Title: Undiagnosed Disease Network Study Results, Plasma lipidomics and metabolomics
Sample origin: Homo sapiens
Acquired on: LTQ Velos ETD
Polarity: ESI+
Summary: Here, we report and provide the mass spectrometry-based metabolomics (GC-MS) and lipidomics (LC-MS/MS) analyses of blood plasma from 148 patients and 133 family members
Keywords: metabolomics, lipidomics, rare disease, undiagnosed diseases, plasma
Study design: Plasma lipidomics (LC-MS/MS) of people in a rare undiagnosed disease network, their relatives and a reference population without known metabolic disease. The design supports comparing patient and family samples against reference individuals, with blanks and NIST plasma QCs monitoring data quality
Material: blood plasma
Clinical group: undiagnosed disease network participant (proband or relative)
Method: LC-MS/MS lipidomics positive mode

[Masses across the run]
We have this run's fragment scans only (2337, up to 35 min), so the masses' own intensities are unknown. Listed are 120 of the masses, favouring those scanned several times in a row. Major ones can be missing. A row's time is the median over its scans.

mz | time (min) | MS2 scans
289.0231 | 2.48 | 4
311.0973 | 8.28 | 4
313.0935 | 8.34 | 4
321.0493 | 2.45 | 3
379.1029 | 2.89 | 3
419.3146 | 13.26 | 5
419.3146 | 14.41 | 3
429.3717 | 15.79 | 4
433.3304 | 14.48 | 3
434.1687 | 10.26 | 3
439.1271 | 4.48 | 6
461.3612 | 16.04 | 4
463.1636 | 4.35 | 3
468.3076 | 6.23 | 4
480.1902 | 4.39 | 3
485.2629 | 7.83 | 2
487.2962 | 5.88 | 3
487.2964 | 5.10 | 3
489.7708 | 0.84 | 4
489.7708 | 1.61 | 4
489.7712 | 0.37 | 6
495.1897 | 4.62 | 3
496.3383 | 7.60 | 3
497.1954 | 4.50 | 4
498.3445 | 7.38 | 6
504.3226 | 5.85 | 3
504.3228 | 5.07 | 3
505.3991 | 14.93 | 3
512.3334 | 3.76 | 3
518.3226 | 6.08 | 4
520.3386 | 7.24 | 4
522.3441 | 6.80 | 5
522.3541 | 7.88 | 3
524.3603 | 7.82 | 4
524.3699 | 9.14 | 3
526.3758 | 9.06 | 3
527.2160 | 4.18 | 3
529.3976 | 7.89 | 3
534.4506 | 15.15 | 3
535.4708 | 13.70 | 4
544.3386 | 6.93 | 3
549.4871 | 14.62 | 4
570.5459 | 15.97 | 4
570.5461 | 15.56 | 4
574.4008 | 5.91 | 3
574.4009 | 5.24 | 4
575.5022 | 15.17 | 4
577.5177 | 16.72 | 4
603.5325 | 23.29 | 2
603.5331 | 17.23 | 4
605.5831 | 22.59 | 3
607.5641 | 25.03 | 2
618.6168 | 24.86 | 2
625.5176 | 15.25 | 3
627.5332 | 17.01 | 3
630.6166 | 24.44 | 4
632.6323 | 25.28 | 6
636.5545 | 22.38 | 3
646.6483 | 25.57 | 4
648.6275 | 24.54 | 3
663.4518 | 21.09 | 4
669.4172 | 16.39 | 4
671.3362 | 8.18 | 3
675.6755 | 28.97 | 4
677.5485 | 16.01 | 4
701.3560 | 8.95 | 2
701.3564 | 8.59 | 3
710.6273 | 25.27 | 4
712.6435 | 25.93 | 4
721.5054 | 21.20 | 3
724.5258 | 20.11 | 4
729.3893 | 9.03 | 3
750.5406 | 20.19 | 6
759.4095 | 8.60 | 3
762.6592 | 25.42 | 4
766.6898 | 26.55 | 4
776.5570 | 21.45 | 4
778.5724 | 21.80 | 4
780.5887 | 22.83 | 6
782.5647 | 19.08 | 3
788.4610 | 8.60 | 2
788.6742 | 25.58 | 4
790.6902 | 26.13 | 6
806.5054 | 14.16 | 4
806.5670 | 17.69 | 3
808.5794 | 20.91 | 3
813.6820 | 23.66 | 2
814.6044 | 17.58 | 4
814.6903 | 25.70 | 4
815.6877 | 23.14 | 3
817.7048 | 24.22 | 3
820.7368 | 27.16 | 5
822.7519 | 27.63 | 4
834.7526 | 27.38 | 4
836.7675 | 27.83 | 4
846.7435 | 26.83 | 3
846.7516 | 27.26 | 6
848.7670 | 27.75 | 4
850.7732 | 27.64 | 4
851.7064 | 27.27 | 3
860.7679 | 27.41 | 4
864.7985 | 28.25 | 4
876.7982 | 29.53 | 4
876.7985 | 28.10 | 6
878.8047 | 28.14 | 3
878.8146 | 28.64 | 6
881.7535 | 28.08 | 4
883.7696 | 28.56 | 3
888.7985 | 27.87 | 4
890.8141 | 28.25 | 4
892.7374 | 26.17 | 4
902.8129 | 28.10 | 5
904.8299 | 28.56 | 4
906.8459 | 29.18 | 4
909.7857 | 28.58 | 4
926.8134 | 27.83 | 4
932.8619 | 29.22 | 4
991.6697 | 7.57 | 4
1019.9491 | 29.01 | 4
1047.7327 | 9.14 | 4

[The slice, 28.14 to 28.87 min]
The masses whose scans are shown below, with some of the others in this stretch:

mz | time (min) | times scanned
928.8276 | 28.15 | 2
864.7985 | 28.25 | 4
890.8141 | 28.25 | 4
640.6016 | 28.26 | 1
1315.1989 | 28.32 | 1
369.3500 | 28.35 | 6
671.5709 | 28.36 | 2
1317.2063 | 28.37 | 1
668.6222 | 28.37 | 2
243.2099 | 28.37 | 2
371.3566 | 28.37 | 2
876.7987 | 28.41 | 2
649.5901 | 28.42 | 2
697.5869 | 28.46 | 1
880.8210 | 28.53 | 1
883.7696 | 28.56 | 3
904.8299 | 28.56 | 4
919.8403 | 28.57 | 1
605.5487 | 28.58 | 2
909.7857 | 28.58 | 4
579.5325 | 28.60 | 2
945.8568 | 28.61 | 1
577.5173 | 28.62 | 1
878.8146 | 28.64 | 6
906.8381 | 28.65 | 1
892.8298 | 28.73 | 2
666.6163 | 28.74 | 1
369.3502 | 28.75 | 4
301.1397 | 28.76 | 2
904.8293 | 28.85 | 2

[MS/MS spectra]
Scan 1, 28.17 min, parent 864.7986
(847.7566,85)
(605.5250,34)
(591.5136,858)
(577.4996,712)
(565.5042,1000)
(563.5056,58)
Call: Composition C54H106NO6+; not identified further. This scan alone may not settle the call. Much of the strong signal is not assigned to this ion.

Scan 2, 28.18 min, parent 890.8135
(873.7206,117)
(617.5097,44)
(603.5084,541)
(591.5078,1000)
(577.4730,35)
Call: Composition C56H108NO6+; not identified further. Much of the strong signal is not assigned to this ion.

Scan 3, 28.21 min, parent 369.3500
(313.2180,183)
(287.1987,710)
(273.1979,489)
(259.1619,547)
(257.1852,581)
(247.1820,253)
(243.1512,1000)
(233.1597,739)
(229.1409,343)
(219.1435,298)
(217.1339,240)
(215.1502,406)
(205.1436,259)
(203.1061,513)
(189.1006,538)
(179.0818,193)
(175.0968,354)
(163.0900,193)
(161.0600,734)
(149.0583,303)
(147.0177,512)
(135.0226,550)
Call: Composition C27H45+; not identified further. This scan alone may not settle the call. Much of the strong signal is not assigned to this ion.

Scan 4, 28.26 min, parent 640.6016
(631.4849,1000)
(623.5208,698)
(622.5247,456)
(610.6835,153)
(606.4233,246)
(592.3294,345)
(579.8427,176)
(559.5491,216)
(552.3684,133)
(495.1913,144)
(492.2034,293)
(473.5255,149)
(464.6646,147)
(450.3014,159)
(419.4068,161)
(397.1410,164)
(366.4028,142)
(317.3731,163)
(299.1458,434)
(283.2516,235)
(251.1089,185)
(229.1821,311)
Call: Ion formula probably C43H78NO2+. This scan alone may not settle the call. Much of the strong signal is not assigned to this ion.

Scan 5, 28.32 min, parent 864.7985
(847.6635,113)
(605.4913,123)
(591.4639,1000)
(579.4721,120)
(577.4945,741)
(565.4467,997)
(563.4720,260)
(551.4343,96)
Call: Ion formula probably C54H106NO6+. This scan alone may not settle the call. Much of the strong signal is not assigned to this ion.

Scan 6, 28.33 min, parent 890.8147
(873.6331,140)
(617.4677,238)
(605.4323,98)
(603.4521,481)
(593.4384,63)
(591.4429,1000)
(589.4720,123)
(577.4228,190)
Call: Ion formula probably C56H108NO6+. Much of the strong signal is not assigned to this ion.

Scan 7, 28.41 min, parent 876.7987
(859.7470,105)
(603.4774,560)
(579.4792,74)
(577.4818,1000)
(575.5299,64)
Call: Ion formula probably C55H106NO6+.

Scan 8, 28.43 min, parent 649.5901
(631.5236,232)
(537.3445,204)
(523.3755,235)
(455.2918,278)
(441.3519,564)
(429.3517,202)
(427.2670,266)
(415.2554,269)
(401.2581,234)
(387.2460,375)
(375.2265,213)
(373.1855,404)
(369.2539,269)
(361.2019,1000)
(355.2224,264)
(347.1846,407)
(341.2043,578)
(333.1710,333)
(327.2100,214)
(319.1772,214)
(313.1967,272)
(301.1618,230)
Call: Ion formula probably C45H77O2+. This scan alone may not settle the call. Much of the strong signal is not assigned to this ion.

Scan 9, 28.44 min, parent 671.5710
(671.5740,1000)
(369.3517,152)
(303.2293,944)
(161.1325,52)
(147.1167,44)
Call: Tentatively the lipid CE 18:2 (C45H76O2, [M+Na]+).

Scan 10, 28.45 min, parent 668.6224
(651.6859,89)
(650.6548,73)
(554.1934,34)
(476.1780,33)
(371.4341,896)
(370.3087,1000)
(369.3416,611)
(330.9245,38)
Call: Ion formula probably C45H80NO2+. What was isolated is the M+2 isotope of that ion.

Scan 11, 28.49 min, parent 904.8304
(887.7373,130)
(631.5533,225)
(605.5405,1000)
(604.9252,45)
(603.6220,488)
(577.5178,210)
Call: Ion formula probably C57H110NO6+. This scan alone may not settle the call.

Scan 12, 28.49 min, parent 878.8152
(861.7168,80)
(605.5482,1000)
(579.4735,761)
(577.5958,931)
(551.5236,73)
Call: Ion C55H108NO6+, likely [M+NH4]+ of C55H104O6; structure open.

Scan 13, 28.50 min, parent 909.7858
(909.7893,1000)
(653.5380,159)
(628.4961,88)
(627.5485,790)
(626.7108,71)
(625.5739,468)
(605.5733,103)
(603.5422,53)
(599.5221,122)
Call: Composition C57H106NaO6+; not identified further. This scan alone may not settle the call.

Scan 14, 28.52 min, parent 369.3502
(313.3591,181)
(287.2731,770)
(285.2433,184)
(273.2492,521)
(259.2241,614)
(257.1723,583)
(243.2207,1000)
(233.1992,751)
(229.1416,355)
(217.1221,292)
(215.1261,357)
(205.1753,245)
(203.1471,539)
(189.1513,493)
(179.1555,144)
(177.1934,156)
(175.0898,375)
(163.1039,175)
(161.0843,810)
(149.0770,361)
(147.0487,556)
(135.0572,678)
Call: Composition C27H45+; not identified further. This scan alone may not settle the call. Much of the strong signal is not assigned to this ion.

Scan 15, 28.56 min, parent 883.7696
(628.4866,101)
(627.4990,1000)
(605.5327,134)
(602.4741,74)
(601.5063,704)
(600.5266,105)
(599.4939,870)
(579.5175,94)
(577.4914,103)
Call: Elutes with scan 12, and the two masses fit one molecule, C55H104O6, as [M+NH4]+ there and [M+Na]+ here. The ion is then C55H104NaO6+.

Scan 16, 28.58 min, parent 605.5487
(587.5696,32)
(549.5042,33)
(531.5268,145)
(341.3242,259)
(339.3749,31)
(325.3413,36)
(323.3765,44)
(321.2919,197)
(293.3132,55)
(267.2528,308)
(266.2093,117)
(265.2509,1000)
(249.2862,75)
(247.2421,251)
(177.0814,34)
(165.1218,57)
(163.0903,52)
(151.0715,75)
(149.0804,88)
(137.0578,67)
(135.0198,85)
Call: Assigned product ions: 247.2421 C18H31+, 149.0804 C6H13O4+. Ion formula probably C39H73O4+.

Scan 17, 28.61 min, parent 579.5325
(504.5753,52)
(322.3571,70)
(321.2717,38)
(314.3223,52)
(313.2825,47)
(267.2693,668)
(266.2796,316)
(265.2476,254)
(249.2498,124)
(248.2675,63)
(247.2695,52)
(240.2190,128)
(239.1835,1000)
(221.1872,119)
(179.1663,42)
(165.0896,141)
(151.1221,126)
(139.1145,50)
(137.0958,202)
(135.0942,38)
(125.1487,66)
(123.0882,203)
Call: Composition C37H71O4+; not identified further. This scan alone may not settle the call.

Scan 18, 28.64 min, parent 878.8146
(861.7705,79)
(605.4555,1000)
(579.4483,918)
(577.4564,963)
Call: Ion formula probably C55H108NO6+. Much of the strong signal is not assigned to this ion.

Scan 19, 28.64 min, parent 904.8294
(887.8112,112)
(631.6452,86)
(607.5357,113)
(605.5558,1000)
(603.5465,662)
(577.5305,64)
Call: Composition C57H110NO6+; not identified further. This scan alone may not settle the call.

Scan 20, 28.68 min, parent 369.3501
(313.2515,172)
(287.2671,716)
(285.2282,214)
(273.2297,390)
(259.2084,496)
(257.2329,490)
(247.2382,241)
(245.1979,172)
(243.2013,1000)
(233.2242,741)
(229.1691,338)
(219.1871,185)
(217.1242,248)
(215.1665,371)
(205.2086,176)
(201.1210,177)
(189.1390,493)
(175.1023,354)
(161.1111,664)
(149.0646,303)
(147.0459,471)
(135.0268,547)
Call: Ion formula probably C27H45+. This scan alone may not settle the call. Much of the strong signal is not assigned to this ion.

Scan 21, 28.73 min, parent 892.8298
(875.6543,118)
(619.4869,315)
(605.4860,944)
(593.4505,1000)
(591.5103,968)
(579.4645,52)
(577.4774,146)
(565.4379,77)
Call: Ion formula probably C56H110NO6+. This scan alone may not settle the call. Much of the strong signal is not assigned to this ion.

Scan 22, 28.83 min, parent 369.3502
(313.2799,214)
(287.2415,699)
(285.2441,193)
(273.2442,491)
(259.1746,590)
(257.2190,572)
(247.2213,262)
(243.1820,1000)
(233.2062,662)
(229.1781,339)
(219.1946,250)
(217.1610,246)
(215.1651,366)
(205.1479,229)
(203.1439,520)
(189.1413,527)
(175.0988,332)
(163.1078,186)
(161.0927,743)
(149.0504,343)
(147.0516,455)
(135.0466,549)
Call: Ion formula probably C27H45+. This scan alone may not settle the call. Much of the strong signal is not assigned to this ion.

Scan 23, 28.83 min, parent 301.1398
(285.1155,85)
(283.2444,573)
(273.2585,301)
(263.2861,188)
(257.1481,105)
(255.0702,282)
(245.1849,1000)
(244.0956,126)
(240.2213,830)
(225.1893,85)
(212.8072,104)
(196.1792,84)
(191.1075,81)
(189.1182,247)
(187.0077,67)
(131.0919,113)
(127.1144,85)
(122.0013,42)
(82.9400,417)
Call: Ion formula probably C16H22NaO4+. This scan alone may not settle the call.

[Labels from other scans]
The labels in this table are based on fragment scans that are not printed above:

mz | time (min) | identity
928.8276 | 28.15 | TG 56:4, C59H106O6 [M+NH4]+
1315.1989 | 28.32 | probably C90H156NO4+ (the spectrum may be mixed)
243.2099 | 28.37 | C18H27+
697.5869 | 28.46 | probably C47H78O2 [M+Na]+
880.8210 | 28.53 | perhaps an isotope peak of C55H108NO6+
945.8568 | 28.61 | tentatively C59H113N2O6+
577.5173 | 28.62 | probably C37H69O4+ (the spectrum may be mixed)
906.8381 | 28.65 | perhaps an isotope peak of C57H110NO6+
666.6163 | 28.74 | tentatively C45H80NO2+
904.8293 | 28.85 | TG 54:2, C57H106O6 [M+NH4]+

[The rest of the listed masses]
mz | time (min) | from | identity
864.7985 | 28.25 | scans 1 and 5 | probably C54H106NO6+ (the spectrum may be mixed)
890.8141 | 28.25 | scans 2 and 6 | probably C56H108NO6+ (the spectrum may be mixed)
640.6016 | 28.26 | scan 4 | tentatively C43H78NO2+ (the spectrum may be mixed)
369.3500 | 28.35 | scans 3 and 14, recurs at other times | probably C27H45+ (the spectrum may be mixed) (perhaps background, or a peak's tail)
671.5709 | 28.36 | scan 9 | tentatively CE 18:2, C45H76O2 [M+Na]+
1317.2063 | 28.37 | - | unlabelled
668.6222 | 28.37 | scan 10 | perhaps an isotope peak of C45H80NO2+
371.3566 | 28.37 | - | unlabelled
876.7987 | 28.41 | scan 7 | tentatively C55H106NO6+
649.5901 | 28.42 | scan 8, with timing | probably [M+H]+ of the molecule that gives 671.5709 (tentatively CE 18:2)
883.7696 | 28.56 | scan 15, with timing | probably [M+Na]+ of the molecule that gives 878.8146 (C55H104O6)
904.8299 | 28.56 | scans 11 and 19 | tentatively C57H110NO6+
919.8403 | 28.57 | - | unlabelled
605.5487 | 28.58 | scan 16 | tentatively C39H73O4+
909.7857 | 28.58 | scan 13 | probably C57H106NaO6+
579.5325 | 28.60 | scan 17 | probably C37H71O4+
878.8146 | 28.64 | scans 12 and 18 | probably C55H104O6 [M+NH4]+
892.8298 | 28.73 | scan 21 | tentatively C56H110NO6+ (the spectrum may be mixed)
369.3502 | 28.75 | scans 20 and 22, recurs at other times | tentatively C27H45+ (the spectrum may be mixed) (perhaps background, or a peak's tail)
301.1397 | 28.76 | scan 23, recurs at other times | tentatively C16H22NaO4+ (perhaps background, or a peak's tail)

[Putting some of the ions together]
- At 28.36 min, 2 masses probably come from one molecule, tentatively CE 18:2 (C45H76O2): 671.5709 [M+Na]+ and 649.5901 [M+H]+.
- At 28.64 min, 2 masses probably come from one molecule, C55H104O6: 878.8146 [M+NH4]+ and 883.7696 [M+Na]+.